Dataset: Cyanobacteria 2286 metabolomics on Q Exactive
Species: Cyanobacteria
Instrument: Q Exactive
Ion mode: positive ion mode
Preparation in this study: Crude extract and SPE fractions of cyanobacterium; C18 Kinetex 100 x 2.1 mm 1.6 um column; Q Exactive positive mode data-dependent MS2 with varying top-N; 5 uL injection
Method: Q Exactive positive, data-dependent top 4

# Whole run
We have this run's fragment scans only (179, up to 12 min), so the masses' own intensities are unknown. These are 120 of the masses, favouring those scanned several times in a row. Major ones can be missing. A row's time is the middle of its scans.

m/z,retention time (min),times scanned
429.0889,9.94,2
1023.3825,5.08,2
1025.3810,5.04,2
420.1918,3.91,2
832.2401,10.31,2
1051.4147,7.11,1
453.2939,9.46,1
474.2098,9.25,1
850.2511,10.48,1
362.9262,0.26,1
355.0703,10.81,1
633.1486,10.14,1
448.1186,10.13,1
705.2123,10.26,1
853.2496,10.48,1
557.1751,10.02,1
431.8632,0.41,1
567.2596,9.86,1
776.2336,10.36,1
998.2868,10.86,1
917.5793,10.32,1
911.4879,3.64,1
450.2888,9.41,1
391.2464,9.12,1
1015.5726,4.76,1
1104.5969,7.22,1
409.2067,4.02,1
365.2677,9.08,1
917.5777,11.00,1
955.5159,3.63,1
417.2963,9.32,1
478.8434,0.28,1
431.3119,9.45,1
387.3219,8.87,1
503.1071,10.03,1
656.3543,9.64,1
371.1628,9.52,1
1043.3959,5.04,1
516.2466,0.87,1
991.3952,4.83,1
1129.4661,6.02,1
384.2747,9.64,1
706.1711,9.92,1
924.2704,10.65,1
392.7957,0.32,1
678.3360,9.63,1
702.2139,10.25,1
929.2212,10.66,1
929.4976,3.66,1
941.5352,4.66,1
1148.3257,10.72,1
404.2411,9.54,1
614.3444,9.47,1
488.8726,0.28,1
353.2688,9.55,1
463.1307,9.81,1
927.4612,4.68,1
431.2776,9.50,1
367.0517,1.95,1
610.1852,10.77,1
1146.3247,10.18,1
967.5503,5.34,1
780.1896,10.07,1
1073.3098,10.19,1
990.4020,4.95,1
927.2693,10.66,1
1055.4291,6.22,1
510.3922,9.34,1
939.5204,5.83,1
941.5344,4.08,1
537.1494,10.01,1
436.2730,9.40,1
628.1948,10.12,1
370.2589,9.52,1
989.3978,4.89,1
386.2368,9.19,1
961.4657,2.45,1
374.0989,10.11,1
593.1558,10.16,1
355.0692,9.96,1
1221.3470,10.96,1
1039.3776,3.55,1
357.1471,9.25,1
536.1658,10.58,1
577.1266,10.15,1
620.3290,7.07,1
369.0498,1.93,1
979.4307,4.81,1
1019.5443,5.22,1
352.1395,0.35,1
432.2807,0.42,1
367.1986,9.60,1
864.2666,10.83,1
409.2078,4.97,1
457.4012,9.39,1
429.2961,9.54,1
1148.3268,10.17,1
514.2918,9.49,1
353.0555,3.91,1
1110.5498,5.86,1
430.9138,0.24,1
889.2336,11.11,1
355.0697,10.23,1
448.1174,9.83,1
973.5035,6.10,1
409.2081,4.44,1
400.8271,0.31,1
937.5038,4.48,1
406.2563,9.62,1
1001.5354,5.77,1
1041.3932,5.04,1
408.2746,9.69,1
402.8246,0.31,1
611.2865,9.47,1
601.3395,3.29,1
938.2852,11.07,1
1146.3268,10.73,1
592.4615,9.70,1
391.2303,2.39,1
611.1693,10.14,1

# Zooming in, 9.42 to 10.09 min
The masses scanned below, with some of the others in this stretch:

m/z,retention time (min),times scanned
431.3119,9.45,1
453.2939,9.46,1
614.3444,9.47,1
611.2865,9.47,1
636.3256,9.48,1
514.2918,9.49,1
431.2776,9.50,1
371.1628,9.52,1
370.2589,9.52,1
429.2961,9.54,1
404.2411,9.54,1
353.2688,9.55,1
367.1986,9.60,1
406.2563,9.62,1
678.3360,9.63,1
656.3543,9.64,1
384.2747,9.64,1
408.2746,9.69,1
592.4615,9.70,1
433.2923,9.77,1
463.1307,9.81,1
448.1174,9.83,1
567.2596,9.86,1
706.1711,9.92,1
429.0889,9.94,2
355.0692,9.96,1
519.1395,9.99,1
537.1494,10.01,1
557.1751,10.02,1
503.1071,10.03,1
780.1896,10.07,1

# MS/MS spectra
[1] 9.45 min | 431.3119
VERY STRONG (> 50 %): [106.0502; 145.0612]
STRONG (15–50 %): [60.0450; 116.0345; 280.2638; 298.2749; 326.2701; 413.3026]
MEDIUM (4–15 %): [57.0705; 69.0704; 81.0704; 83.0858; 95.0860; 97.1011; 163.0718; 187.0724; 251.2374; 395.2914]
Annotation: C22H43N2O6+; most likely C22H42N2O6 as [M+H]+. No structure assigned.
Peak formulas, by exact mass: 57.0705 C4H9+; 60.0450 C2H6NO+; 69.0704 C5H9+; 81.0704 C6H9+; 83.0858 C6H11+; 95.0860 C7H11+; 97.1011 C7H13+; 106.0502 C3H8NO3+; 116.0345 C4H6NO3+; 145.0612 C5H9N2O3+; 163.0718 C5H11N2O4+; 187.0724 C7H11N2O4+; 251.2374 C17H31O+ (loss of C5H12N2O5); 280.2638 C18H34NO+ (loss of C4H9NO5); 298.2749 C18H36NO2+ (loss of C4H7NO4); 326.2701 C19H36NO3+ (loss of C3H7NO3); 395.2914 C22H39N2O4+ (loss of 2 H2O); 413.3026 C22H41N2O5+ (loss of H2O)

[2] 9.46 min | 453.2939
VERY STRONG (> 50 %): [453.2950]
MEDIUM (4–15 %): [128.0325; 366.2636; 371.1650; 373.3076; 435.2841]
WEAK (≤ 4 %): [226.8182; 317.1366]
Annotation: Elutes with scan 1, and together they fit one molecule, C22H42N2O6, as [M+H]+ there and [M+Na]+ here. So this ion is probably C22H42N2NaO6+.
Peak formulas, by exact mass: 128.0325 C3H7NNaO3+; 373.3076 C20H41N2O4+ (loss of C2HNaO2); 435.2841 C22H40N2NaO5+ (loss of H2O); 453.2950 C22H42N2NaO6+ precursor

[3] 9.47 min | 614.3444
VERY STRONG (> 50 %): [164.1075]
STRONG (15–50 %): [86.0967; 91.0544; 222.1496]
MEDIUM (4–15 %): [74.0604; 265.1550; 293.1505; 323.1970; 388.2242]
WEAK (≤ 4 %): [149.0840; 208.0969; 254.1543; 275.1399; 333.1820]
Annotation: C33H48N3O8+; most likely C33H47N3O8 as [M+H]+. No structure assigned.
Peak formulas, by exact mass: 74.0604 C3H8NO+; 86.0967 C5H12N+; 91.0544 C7H7+; 164.1075 C10H14NO+; 222.1496 C13H20NO2+; 265.1550 C14H21N2O3+; 293.1505 C15H21N2O4+; 323.1970 C17H27N2O4+; 388.2242 C21H30N3O4+

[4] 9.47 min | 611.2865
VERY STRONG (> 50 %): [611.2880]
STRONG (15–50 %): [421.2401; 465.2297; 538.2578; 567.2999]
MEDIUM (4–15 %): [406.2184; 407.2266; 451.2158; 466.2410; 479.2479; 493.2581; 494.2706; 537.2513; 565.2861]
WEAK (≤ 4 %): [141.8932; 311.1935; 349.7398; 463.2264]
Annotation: C35H39N4O6+; most likely C35H38N4O6 as [M+H]+. No structure assigned. Likely class: Tetrapyrroles and derivatives.
Peak formulas, by exact mass: 311.1935 C11H27N4O6+; 406.2184 C29H28NO+; 407.2266 C29H29NO+•; 465.2297 C29H29N4O2+ (loss of C6H10O4); 479.2479 C30H31N4O2+ (loss of C5H8O4); 494.2706 C33H36NO3+ (loss of C2H3N3O3); 537.2513 C32H33N4O4+ (loss of C3H6O2); 538.2578 C34H36NO5+ (loss of CH3N3O); 567.2999 C34H39N4O4+ (loss of CO2); 611.2880 C35H39N4O6+ precursor
Structure candidates for C35H38N4O6 [M+H]+, most likely first: CCC1=C(C)C2=NC1=CC1=NC(=C(CC(=O)OC)C3=NC(=CC4=NC(=C2)C(CC)=C4C)C(C)C3CCC(=O)O)C(C(=O)O)=C1C (in silico), p=0.06; CCC1c2cc3[nH]c4c(c3C)C(=O)C(C(=O)O)c4c3nc(cc4[nH]c(cc(n2)C1C)c(C(C)=O)c4C)C(C)C3CCC(=O)OC, p=0.06; something else, p=0.88

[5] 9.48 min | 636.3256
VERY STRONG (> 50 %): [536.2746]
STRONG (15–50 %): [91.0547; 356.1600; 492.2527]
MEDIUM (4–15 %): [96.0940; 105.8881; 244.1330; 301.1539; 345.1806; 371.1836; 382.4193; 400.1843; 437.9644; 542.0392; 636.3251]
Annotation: Elutes with scan 3, and the two masses fit one molecule, C33H47N3O8, as [M+H]+ there and [M+Na]+ here. So this ion is probably C33H47N3NaO8+.
Peak formulas, by exact mass: 91.0547 C7H7+; 244.1330 C15H18NO2+; 400.1843 C19H27N3NaO5+; 636.3251 C33H47N3NaO8+ precursor

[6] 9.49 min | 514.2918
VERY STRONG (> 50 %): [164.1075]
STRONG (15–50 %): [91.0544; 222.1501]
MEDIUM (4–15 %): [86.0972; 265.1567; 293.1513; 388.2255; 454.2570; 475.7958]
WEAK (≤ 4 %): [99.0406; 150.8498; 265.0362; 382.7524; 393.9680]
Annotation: Fragments with one fitting formula: 91.0544 C7H7+, 86.0972 C5H12N+. Commonly read as 91.0544 (benzyl or tropylium), though other structures fit. Ranked ion formulas (unconfirmed): C26H45NO7P+, score 0.35; C28H40N3O6+, score 0.14. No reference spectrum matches.

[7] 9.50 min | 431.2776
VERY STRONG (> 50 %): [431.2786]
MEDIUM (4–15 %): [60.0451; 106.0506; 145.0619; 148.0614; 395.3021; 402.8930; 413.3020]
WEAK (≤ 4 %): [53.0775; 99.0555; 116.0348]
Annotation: Losses from the precursor: HCl to 395.3021. Fragments with one fitting formula: 116.0348 C4H6NO3+, 106.0506 C3H8NO3+, 99.0555 C4H7N2O+, 60.0451 C2H6NO+. No confident formula. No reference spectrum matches.

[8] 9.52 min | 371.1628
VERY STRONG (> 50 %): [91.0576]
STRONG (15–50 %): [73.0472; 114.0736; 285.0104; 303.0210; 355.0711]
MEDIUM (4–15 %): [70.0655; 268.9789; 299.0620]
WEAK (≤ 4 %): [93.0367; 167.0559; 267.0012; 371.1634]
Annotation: Reads as siloxane background ion.

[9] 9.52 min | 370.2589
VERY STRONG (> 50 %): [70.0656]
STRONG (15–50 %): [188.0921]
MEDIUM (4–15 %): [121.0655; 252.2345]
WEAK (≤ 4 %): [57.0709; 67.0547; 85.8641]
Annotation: C20H36NO5+; most likely C20H35NO5 as [M+H]+. No structure assigned. Likely class: Carboxylic acids and derivatives.
Peak formulas, by exact mass: 70.0656 C4H8N+; 121.0655 C8H9O+; 188.0921 C8H14NO4+ (loss of C12H22O)

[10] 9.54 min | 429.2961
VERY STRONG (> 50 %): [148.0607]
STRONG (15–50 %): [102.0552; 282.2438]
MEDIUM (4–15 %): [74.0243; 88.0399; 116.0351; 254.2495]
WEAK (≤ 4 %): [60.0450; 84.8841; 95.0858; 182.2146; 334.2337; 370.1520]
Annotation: C22H41N2O6+; most likely C22H40N2O6 as [M+H]+. No structure assigned.
Peak formulas, by exact mass: 74.0243 C2H4NO2+; 88.0399 C3H6NO2+; 102.0552 C4H8NO2+; 116.0351 C4H6NO3+; 148.0607 C5H10NO4+; 254.2495 C16H32NO+ (loss of C6H9NO5); 282.2438 C17H32NO2+ (loss of C5H9NO4)

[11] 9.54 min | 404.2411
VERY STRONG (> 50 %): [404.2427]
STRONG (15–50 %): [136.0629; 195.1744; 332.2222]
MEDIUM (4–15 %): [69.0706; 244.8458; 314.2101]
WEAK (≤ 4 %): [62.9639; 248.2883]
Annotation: C21H35NNaO5+; most likely C21H35NO5 as [M+Na]+. No structure assigned. Another ion of the same compound would help confirm this.
Peak formulas, by exact mass: 69.0706 C5H9+; 195.1744 C13H23O+; 314.2101 C18H29NNaO2+ (loss of C3H6O3); 404.2427 C21H35NNaO5+ precursor

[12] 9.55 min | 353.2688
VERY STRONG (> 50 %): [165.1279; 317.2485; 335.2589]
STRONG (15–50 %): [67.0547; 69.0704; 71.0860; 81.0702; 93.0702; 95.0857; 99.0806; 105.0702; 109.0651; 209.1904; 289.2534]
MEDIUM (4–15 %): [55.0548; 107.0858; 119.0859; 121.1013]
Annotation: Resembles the [M+H-H2O]+ spectrum of FA 18:2;O3 (m/z 311.2217); the precursor differs by +C3H6. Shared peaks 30, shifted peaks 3. Ion formula C21H37O4+. The link is tentative.
Peak formulas, by exact mass: 55.0548 C4H7+; 67.0547 C5H7+; 69.0704 C5H9+; 81.0702 C6H9+; 93.0702 C7H9+; 95.0857 C7H11+; 105.0702 C8H9+; 107.0858 C8H11+; 109.0651 C7H9O+; 119.0859 C9H11+; 121.1013 C9H13+; 165.1279 C11H17O+ (loss of C10H20O3); 317.2485 C21H33O2+ (loss of 2 H2O); 335.2589 C21H35O3+ (loss of H2O)

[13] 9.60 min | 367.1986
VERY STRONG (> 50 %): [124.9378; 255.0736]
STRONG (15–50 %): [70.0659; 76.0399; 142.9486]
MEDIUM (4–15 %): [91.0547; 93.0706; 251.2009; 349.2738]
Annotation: Fragments with one fitting formula: 93.0706 C7H9+, 91.0547 C7H7+, 76.0399 C2H6NO2+, 70.0659 C4H8N+. Commonly read as 70.0659 (proline immonium), though other structures fit. No confident formula. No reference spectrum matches.

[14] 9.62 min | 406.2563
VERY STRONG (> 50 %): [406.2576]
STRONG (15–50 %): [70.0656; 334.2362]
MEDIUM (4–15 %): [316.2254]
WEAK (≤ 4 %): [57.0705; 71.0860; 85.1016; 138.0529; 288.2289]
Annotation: C21H37NNaO5+; most likely C21H37NO5 as [M+Na]+. No structure assigned. Likely class: Carboxylic acids and derivatives. Another ion of the same compound would help confirm this.
Peak formulas, by exact mass: 70.0656 C4H8N+; 138.0529 C5H9NNaO2+; 316.2254 C18H31NNaO2+ (loss of C3H6O3); 334.2362 C18H33NNaO3+ (loss of C3H4O2); 406.2576 C21H37NNaO5+ precursor

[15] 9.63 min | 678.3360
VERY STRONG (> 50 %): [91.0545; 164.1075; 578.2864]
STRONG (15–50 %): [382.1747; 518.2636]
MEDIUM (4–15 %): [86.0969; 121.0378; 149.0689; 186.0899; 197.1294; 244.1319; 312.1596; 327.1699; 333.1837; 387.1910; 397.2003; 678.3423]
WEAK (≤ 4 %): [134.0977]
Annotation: Fragments with one fitting formula: 91.0545 C7H7+, 86.0969 C5H12N+. Commonly read as 91.0545 (benzyl or tropylium), though other structures fit. No confident formula. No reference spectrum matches.

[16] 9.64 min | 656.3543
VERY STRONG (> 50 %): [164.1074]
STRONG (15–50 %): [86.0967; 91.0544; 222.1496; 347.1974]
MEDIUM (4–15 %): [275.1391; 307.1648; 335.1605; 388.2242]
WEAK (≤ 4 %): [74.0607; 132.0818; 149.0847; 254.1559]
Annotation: Fragments with one fitting formula: 91.0544 C7H7+, 86.0967 C5H12N+. Commonly read as 91.0544 (benzyl or tropylium), 86.0967 (leucine or isoleucine immonium), though other structures fit. No confident formula. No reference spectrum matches.

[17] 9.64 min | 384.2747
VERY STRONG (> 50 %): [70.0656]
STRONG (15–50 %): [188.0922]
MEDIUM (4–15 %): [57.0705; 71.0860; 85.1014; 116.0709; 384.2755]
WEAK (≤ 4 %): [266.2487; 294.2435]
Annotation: Elutes with scan 14, and the two masses fit one molecule, C21H37NO5, as [M+Na]+ there and [M+H]+ here. That would make the ion C21H38NO5+.
Peak formulas, by exact mass: 57.0705 C4H9+; 70.0656 C4H8N+; 71.0860 C5H11+; 85.1014 C6H13+; 116.0709 C5H10NO2+; 188.0922 C8H14NO4+ (loss of C13H24O); 384.2755 C21H38NO5+ precursor

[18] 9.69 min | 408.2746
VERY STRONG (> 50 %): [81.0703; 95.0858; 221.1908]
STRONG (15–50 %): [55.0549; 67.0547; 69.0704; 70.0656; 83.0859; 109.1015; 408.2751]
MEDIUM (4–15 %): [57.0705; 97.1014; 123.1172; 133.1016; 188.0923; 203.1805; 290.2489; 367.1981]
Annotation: Ion formula C23H38NO5+; adduct and structure open.
Peak formulas, by exact mass: 55.0549 C4H7+; 57.0705 C4H9+; 67.0547 C5H7+; 69.0704 C5H9+; 70.0656 C4H8N+; 81.0703 C6H9+; 83.0859 C6H11+; 95.0858 C7H11+; 97.1014 C7H13+; 109.1015 C8H13+; 123.1172 C9H15+; 133.1016 C10H13+; 188.0923 C8H14NO4+; 203.1805 C15H23+; 221.1908 C15H25O+ (loss of C8H13NO4); 290.2489 C19H32NO+ (loss of C4H6O4); 408.2751 C23H38NO5+ precursor

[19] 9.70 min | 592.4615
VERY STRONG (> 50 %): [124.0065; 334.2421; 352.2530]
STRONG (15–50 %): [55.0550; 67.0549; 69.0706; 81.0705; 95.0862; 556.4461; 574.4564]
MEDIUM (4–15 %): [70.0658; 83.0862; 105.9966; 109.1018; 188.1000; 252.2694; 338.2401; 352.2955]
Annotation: C32H66NO6S+; most likely C32H65NO6S as [M+H]+. No structure assigned. Likely class: Fatty Acyls.
Peak formulas, by exact mass: 55.0550 C4H7+; 67.0549 C5H7+; 69.0706 C5H9+; 70.0658 C4H8N+; 81.0705 C6H9+; 83.0862 C6H11+; 95.0862 C7H11+; 105.9966 C2H4NO2S+; 109.1018 C8H13+; 124.0065 C2H6NO3S+; 252.2694 C17H34N+; 334.2421 C17H36NO3S+; 352.2530 C17H38NO4S+
Structure candidates for C32H65NO6S [M+H]+, most likely first: CC(C)CCCCCCCCCCCC(O)C(CS(=O)(=O)O)NC(=O)C(O)CCCCCCCCCCC(C)C, p=0.23; CCCCCCCCCCCCCCC(O)C(CS(=O)(=O)O)NC(=O)C(O)CCCCCCCCCCCCC, p=0.03; something else, p=0.74

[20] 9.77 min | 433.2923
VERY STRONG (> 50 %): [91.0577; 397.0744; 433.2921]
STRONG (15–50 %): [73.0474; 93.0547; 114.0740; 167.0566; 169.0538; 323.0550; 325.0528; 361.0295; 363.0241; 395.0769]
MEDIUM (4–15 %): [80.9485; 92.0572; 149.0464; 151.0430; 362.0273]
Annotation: Fragments with one fitting formula: 93.0547 C3H9O3+. No confident formula. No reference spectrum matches.

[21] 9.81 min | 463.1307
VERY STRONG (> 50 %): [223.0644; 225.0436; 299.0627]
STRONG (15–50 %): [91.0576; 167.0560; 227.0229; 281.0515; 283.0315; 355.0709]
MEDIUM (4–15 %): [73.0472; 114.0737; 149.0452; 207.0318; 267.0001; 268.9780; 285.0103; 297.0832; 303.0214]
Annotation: Level 2: C23H25F3N2O5S | [M+H-2H2O]+ | C1(C(=O)O)Cc2cccc(S(=O)(=O)N3C(C)CN(c4ccc(OC(F)(F)F)cc4)CC3C)c2C1.
Peak formulas, by exact mass: 91.0576 C4H11S+; 303.0214 C15H6F3N2S+ (loss of C8H16O3)

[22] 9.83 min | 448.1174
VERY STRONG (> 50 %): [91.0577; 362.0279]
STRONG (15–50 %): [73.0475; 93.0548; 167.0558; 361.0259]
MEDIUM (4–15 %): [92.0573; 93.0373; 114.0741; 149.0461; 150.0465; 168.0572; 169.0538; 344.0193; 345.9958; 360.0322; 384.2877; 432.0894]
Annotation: Reads as metal adduct ion.

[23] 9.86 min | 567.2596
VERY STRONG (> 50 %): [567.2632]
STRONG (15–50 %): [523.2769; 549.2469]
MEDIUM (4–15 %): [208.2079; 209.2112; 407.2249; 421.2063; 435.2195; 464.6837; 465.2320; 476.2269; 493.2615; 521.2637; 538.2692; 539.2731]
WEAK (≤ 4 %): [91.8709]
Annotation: Losses from the precursor: C2H2O3 to 493.2615, C5H8O4 to 435.2195. No confident formula. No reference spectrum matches.

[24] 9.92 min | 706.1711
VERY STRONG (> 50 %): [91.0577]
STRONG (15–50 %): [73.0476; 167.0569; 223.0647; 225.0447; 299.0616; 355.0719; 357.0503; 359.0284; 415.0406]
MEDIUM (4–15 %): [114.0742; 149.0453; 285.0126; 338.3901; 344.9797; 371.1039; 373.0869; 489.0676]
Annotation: Reads as siloxane background ion.

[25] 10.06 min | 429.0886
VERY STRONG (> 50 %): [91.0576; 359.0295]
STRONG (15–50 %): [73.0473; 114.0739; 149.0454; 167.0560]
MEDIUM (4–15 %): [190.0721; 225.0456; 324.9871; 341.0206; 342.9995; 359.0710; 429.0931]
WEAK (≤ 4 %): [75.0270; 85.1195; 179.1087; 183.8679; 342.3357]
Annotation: Reads as siloxane background ion.

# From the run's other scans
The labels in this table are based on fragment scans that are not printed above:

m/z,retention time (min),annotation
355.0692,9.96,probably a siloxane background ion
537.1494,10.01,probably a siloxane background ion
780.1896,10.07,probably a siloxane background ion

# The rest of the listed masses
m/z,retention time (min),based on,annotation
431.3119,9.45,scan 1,probably C22H42N2O6 [M+H]+
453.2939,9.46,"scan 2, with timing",probably [M+Na]+ of the molecule that gives 431.3119 (C22H42N2O6)
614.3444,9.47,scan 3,probably C33H47N3O8 [M+H]+
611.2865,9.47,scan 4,probably C35H38N4O6 [M+H]+
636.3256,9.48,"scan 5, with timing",probably [M+Na]+ of the molecule that gives 614.3444 (C33H47N3O8)
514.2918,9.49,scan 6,unknown
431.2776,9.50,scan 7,unknown
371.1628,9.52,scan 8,probably a siloxane background ion
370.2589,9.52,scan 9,probably C20H35NO5 [M+H]+
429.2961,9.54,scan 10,probably C22H40N2O6 [M+H]+
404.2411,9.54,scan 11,probably C21H35NO5 [M+Na]+
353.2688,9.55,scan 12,C21H37O4+
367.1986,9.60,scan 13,unknown
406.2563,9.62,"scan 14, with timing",probably [M+Na]+ of the molecule that gives 384.2747 (C21H37NO5)
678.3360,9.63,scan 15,unknown
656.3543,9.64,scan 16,unknown
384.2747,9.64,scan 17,probably C21H37NO5 [M+H]+
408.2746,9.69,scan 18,C23H38NO5+
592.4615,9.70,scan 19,probably C32H65NO6S [M+H]+
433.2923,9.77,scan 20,unknown
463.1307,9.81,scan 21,"putatively CC1CN(c2ccc(OC(F)(F)F)cc2)CC(C)N1S(=O)(=O)c1cccc2c1CC(C(=O)O)C2, C23H25F3N2O5S [M+H-2H2O]+"
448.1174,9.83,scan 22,probably a metal adduct ion
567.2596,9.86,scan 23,unknown
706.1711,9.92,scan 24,probably a siloxane background ion
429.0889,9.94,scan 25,probably a siloxane background ion
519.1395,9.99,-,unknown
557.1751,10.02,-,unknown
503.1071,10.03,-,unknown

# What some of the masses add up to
- At 9.45 min, 2 masses probably come from one molecule, C22H42N2O6: 431.3119 [M+H]+ and 453.2939 [M+Na]+.
- At 9.47 min, 2 masses probably come from one molecule, C33H47N3O8: 614.3444 [M+H]+ and 636.3256 [M+Na]+.
- At 9.64 min, 2 masses probably come from one molecule, C21H37NO5: 384.2747 [M+H]+ and 406.2563 [M+Na]+.